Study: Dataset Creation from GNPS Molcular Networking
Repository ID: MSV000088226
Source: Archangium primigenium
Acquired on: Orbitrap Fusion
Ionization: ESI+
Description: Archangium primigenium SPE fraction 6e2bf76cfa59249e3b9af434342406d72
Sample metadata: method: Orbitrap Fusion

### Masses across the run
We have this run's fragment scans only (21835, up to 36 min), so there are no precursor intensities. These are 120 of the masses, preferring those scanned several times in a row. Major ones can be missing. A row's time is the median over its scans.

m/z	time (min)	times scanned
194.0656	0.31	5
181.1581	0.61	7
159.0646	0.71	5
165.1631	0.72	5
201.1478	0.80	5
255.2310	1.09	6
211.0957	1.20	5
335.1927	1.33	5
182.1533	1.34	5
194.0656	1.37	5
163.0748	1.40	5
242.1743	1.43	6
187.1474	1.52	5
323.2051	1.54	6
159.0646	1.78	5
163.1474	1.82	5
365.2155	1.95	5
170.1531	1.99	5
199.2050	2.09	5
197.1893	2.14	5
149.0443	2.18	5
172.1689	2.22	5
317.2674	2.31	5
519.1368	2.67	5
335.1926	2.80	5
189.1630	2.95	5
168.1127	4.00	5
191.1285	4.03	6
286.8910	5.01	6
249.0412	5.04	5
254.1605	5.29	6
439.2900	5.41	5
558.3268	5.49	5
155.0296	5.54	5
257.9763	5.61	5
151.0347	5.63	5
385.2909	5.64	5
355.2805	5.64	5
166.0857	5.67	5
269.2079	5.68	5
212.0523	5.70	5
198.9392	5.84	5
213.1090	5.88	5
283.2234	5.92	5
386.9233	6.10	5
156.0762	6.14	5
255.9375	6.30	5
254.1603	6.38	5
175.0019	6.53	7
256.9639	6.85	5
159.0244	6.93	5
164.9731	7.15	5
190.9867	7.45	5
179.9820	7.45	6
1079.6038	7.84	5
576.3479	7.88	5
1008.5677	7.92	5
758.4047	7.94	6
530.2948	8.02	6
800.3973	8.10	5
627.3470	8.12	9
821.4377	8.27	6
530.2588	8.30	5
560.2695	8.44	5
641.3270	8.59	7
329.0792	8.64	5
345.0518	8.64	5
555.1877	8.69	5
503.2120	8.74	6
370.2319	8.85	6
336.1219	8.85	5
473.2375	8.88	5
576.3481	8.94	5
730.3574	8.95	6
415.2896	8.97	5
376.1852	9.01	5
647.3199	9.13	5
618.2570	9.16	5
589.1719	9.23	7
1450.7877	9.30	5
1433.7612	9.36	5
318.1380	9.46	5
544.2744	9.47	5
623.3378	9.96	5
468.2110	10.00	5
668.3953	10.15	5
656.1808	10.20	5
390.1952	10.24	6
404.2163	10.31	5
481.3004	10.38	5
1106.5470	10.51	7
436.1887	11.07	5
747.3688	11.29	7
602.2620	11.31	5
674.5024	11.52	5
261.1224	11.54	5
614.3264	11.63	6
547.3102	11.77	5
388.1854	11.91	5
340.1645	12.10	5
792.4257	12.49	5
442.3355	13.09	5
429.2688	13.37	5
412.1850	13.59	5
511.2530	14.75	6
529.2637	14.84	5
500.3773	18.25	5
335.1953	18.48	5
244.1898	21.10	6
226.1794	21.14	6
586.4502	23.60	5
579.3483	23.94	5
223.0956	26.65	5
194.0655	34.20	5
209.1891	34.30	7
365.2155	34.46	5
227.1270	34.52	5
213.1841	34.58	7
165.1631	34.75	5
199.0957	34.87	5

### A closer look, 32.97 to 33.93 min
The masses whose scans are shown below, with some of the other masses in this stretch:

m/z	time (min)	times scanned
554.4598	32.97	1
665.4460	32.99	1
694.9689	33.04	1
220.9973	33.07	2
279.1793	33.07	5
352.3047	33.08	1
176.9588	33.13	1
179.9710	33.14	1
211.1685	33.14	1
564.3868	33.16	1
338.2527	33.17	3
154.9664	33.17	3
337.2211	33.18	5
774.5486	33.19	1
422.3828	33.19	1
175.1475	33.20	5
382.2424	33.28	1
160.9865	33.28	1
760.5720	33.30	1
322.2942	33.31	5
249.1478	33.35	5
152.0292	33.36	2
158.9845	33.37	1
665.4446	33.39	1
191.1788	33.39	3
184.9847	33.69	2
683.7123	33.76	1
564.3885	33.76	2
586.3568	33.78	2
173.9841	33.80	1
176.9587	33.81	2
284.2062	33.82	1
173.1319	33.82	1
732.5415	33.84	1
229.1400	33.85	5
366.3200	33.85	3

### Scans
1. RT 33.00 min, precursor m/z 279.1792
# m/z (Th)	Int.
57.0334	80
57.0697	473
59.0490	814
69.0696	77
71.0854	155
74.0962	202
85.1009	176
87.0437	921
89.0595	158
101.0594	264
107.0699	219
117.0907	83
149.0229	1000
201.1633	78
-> Assigned ions: 87.0437 C4H7O2+, 59.0490 C3H7O+. The ion is C13H27O6+. Estimated probability 0.91.

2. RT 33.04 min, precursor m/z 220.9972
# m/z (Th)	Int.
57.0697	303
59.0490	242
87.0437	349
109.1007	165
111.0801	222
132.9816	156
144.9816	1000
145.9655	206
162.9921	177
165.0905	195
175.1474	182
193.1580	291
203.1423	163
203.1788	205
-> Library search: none. No formula scored well. Neutral losses: C2H5NO2 to 145.9655.

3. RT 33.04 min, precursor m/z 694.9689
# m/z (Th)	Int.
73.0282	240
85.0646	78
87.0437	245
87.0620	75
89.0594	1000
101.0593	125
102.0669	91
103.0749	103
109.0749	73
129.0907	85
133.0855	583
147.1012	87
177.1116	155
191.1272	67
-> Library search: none. No formula scored well. Small ions: 133.0855 C6H13O3+, 101.0593 C5H9O2+, 89.0594 C4H9O2+, 87.0437 C4H7O2+, 73.0282 C3H5O2+.

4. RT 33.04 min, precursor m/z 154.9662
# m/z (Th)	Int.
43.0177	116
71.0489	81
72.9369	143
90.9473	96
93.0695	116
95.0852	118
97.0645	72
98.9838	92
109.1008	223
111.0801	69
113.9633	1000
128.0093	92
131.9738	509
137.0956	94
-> Likely iron adduct ion: FeC4H5NO2+. Estimated probability 0.97.

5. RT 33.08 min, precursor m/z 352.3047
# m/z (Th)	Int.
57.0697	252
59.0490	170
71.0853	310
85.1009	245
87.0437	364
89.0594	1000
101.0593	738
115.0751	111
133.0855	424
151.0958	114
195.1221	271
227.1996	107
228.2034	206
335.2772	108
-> Fragments: 101.0593 C5H9O2+, 87.0437 C4H7O2+. Tentatively 2-[2-[2-(2-decoxyethoxy)ethoxy]ethoxy]ethanol, CCCCCCCCCCOCCOCCOCCOCCO or a related isomer (C18H38O5, [M+NH4]+). Estimated probability 0.51.

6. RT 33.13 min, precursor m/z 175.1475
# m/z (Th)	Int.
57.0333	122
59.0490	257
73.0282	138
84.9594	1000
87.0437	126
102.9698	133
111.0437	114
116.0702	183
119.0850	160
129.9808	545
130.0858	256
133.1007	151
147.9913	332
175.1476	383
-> Ion formula probably C13H19+. The call may need more than this one scan. Much of the strong signal is not assigned to this ion.

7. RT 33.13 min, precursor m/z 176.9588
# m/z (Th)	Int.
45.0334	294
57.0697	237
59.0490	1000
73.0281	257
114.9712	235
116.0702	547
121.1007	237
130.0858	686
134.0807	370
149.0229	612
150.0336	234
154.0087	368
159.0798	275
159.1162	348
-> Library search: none. No formula scored well.

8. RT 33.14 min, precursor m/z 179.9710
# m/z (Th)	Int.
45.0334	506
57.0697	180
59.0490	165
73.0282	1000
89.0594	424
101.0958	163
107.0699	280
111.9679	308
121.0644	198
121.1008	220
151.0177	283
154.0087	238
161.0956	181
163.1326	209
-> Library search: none. No formula scored well.

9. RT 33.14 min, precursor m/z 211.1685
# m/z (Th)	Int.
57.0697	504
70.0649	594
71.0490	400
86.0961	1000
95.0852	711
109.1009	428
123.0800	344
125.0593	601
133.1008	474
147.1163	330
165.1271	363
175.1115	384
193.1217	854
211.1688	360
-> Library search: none. No formula scored well. Neutral losses: C2H6O to 165.1271. Small ions: 125.0593 C7H9O2+, 109.1009 C8H13+, 95.0852 C7H11+, 71.0490 C4H7O+, 57.0697 C4H9+.

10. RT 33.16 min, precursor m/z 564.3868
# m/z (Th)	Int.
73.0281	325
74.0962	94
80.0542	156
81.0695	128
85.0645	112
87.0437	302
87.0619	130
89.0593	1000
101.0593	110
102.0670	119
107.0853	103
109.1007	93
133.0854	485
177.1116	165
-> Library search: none. Formula candidates: C32H54NO7+, score 0.71. If C32H54NO7+: assigned ions: 107.0853 C8H11+, 101.0593 C5H9O2+, 87.0437 C4H7O2+, 85.0645 C5H9O+, 81.0695 C6H9+, 73.0281 C3H5O2+.

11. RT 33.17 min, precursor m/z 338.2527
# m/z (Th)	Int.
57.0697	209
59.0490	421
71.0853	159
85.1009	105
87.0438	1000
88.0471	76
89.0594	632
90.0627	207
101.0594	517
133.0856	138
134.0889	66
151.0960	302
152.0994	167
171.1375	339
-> Fragments: 89.0594 C4H9O2+, 87.0438 C4H7O2+. Ion C16H36NO6+, likely [M+NH4]+ of C16H32O6; structure open. Estimated probability 0.90.

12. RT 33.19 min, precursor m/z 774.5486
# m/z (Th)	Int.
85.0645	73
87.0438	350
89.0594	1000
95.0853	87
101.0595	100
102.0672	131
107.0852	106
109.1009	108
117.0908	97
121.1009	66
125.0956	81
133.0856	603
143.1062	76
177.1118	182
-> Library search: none. No formula scored well. Small ions: 133.0856 C6H13O3+, 109.1009 C8H13+, 107.0852 C8H11+, 89.0594 C4H9O2+, 87.0438 C4H7O2+.

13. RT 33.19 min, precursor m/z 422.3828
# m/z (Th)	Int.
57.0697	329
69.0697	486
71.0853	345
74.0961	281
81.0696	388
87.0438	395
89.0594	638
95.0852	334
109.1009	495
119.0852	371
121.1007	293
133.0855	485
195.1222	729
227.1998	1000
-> Ion formula probably C23H52NO5+. The call may need more than this one scan. Estimated probability 0.55.

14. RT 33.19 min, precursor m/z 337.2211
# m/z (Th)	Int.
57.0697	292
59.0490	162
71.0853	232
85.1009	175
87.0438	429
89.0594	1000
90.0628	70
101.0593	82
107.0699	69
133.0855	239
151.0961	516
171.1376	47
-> Fragments: 151.0961 C6H15O4+, 89.0594 C4H9O2+, 87.0438 C4H7O2+. Ion C16H33O7+, likely [M+H]+ of C16H32O7; structure open. Estimated probability 0.88.

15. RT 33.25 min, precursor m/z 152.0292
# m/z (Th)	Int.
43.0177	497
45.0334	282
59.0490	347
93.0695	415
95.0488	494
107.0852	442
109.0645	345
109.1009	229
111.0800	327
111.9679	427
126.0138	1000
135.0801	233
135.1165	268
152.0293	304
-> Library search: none. No formula scored well.

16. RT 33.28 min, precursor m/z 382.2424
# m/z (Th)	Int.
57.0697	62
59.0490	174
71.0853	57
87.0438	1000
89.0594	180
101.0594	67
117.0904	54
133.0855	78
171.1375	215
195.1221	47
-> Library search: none. Formula candidates: C17H36NO8+, score 0.62. If right, neutral C17H32O8, [M+NH4]+. If C17H36NO8+: fragments: 171.1375 C10H19O2+, 133.0855 C6H13O3+, 101.0594 C5H9O2+, 89.0594 C4H9O2+, 87.0438 C4H7O2+, 59.0490 C3H7O+.

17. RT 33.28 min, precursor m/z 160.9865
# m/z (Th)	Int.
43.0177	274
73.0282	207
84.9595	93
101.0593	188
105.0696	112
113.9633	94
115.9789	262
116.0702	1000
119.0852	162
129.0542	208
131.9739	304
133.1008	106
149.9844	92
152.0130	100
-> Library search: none. No formula scored well.

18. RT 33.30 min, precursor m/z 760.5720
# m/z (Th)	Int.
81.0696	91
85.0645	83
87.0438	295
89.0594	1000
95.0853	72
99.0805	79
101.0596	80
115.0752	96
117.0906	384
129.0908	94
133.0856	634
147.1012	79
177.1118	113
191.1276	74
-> Peaks explained: 133.0856 C6H13O3+, 117.0906 C6H13O2+, 89.0594 C4H9O2+. Ion C38H82NO13+, likely [M+NH4]+ of C38H78O13; structure open. Estimated probability 0.76.

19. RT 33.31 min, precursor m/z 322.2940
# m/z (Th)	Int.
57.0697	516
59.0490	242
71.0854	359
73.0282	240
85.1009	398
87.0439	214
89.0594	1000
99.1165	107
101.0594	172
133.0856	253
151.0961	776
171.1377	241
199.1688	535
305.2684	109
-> Assigned product ions: 151.0961 C6H15O4+, 57.0697 C4H9+. Tentatively 2-[2-(2-undecoxyethoxy)ethoxy]ethanol, CCCCCCCCCCCOCCOCCOCCO or a related isomer (C17H36O4, [M+NH4]+). Estimated probability 0.50.

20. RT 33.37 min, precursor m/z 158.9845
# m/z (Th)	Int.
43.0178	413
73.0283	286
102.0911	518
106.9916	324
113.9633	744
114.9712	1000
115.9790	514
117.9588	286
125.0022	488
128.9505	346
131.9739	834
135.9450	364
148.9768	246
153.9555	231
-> Likely iron adduct ion: FeC3H7N2O2+. Estimated probability 0.97.

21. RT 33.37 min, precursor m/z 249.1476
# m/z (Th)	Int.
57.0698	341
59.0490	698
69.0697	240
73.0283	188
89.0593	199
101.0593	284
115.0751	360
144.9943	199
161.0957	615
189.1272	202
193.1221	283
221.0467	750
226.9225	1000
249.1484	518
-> Assigned ions: 161.0957 C11H13O+, 59.0490 C3H7O+. Ion C15H21O3+, likely [M+H]+ of C15H20O3; structure open. Estimated probability 0.90.

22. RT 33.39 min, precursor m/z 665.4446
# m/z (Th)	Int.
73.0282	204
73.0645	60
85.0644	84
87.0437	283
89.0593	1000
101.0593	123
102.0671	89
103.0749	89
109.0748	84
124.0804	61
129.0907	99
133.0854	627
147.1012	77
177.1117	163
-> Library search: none. Formula candidates: C34H65O12+, score 0.58. If right, neutral C34H64O12, [M+H]+. If C34H65O12+: fragment formulas: 133.0854 C6H13O3+, 89.0593 C4H9O2+.

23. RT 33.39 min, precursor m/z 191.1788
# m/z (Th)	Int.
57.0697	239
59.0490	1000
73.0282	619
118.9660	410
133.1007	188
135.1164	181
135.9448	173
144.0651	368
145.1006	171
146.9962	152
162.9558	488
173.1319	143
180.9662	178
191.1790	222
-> Ion formula probably C14H23+. The call may need more than this one scan. Much of the strong signal is not assigned to this ion.

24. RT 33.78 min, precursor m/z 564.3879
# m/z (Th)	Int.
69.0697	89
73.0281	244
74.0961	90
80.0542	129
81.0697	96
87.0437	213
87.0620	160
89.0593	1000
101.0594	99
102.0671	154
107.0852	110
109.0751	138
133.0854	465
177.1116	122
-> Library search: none. Formula candidates: C32H54NO7+, score 0.57. If C32H54NO7+: peaks explained: 87.0437 C4H7O2+, 73.0281 C3H5O2+.

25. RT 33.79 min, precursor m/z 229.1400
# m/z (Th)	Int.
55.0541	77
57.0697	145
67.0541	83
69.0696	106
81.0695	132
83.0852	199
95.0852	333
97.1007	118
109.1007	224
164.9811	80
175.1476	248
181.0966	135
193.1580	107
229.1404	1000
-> Ion formula probably C10H22NaO4+. Another ion of the same compound would help confirm this. Estimated probability 0.66.

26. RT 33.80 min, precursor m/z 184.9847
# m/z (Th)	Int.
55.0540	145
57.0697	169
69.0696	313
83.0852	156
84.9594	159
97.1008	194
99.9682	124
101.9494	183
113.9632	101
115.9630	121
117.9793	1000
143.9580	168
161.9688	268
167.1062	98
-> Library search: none. No formula scored well.

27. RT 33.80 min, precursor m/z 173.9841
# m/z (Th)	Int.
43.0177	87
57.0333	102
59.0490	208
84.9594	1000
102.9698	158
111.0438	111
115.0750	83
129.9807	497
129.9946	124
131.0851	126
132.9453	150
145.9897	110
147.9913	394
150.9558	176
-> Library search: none. No formula scored well. Neutral losses: CO to 145.9897, CO2 to 129.9946. Small ions: 43.0177 C2H3O+.

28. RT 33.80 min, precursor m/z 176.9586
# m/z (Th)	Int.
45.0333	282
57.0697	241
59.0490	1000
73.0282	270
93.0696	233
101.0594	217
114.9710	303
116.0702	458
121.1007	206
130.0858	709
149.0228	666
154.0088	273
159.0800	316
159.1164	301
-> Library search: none. No formula scored well.

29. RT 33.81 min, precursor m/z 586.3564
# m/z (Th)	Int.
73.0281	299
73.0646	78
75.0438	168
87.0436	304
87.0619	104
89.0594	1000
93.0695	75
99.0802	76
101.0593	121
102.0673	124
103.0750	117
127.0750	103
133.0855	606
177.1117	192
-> Assigned ions: 133.0855 C6H13O3+, 89.0594 C4H9O2+, 87.0436 C4H7O2+, 73.0281 C3H5O2+. Ion formula probably C30H52NO10+. Estimated probability 0.64.

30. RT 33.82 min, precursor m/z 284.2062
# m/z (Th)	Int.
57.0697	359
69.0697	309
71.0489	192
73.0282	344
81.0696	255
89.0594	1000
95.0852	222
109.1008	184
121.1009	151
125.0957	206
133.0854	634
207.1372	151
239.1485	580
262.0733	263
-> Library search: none. No formula scored well. Neutral losses: C2H7N to 239.1485. Small ions: 81.0696 C6H9+, 73.0282 C3H5O2+, 71.0489 C4H7O+, 69.0697 C5H9+, 57.0697 C4H9+.

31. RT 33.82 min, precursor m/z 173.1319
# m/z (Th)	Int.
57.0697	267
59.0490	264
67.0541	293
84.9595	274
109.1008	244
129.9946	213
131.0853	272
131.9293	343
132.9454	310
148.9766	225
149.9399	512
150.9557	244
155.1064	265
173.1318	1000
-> Ion formula probably C13H17+. The call may need more than this one scan.

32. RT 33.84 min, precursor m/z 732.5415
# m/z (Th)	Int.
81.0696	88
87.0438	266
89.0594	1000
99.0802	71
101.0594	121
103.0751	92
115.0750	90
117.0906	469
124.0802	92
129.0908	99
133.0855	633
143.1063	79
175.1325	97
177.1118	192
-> Assigned ions: 133.0855 C6H13O3+, 117.0906 C6H13O2+, 89.0594 C4H9O2+. Ion C36H78NO13+, likely [M+NH4]+ of C36H74O13; structure open. Estimated probability 0.81. Likely class: Organooxygen compounds.

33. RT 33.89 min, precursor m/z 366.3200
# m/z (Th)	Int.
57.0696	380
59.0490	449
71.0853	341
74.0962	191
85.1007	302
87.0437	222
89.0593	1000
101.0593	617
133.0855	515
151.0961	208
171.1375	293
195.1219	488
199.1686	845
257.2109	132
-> Assigned product ions: 199.1686 C12H23O2+, 195.1219 C8H19O5+, 101.0593 C5H9O2+, 71.0853 C5H11+, 59.0490 C3H7O+, 57.0696 C4H9+. Tentatively 2-[2-[2-(2-undecoxyethoxy)ethoxy]ethoxy]ethanol, CCCCCCCCCCCOCCOCCOCCOCCO or a related isomer (C19H40O5, [M+NH4]+). Estimated probability 0.52. Likely class: Organooxygen compounds.
Structure candidates for C19H40O5 [M+NH4]+, most likely first: 2-[2-[2-(2-undecoxyethoxy)ethoxy]ethoxy]ethanol, CCCCCCCCCCCOCCOCCOCCOCCO 0.14 | something else 0.86

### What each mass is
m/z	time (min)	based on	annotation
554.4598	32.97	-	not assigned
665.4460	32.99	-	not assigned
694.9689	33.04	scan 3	not assigned
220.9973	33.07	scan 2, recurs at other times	not assigned (perhaps background, or a peak's tail)
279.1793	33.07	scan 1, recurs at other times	C13H27O6+ (perhaps background, or a peak's tail)
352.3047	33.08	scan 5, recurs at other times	tentatively 2-[2-[2-(2-decoxyethoxy)ethoxy]ethoxy]ethanol or an isomer, C18H38O5 [M+NH4]+, usually a lab contaminant (perhaps background, or a peak's tail)
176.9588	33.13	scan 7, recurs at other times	not assigned (perhaps background, or a peak's tail)
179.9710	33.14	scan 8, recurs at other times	not assigned (perhaps background, or a peak's tail)
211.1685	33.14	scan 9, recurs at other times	not assigned (perhaps background, or a peak's tail)
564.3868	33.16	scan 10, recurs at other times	not assigned (perhaps background, or a peak's tail)
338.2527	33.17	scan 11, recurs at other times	probably C16H32O6 [M+NH4]+ (perhaps background, or a peak's tail)
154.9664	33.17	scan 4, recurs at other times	probably an iron adduct ion (perhaps background, or a peak's tail)
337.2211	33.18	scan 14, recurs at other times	probably C16H32O7 [M+H]+ (perhaps background, or a peak's tail)
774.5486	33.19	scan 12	not assigned
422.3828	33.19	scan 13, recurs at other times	tentatively C23H52NO5+ (perhaps background, or a peak's tail)
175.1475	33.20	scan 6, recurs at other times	tentatively C13H19+ (the spectrum may be mixed) (perhaps background, or a peak's tail)
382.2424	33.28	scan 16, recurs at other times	not assigned (perhaps background, or a peak's tail)
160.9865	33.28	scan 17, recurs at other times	not assigned (perhaps background, or a peak's tail)
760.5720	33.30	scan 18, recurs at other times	probably C38H78O13 [M+NH4]+ (perhaps background, or a peak's tail)
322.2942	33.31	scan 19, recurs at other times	tentatively 2-[2-(2-undecoxyethoxy)ethoxy]ethanol or an isomer, C17H36O4 [M+NH4]+, usually a lab contaminant (perhaps background, or a peak's tail)
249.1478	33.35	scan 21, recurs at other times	probably C15H20O3 [M+H]+ (perhaps background, or a peak's tail)
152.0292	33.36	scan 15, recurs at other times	not assigned (perhaps background, or a peak's tail)
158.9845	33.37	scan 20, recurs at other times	probably an iron adduct ion (perhaps background, or a peak's tail)
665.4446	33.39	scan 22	not assigned
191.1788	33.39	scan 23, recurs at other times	tentatively C14H23+ (the spectrum may be mixed) (perhaps background, or a peak's tail)
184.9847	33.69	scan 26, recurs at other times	not assigned (perhaps background, or a peak's tail)
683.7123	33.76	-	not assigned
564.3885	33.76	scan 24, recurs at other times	not assigned (perhaps background, or a peak's tail)
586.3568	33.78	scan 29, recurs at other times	tentatively C30H52NO10+ (perhaps background, or a peak's tail)
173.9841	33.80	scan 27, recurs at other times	not assigned (perhaps background, or a peak's tail)
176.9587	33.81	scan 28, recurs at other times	not assigned (perhaps background, or a peak's tail)
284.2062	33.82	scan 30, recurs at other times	not assigned (perhaps background, or a peak's tail)
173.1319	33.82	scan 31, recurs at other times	tentatively C13H17+ (perhaps background, or a peak's tail)
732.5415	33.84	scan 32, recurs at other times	probably C36H74O13 [M+NH4]+ (perhaps background, or a peak's tail)
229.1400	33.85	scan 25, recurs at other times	tentatively C10H22NaO4+ (perhaps background, or a peak's tail)
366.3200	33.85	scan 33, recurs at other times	tentatively 2-[2-[2-(2-undecoxyethoxy)ethoxy]ethoxy]ethanol or an isomer, C19H40O5 [M+NH4]+, usually a lab contaminant (perhaps background, or a peak's tail)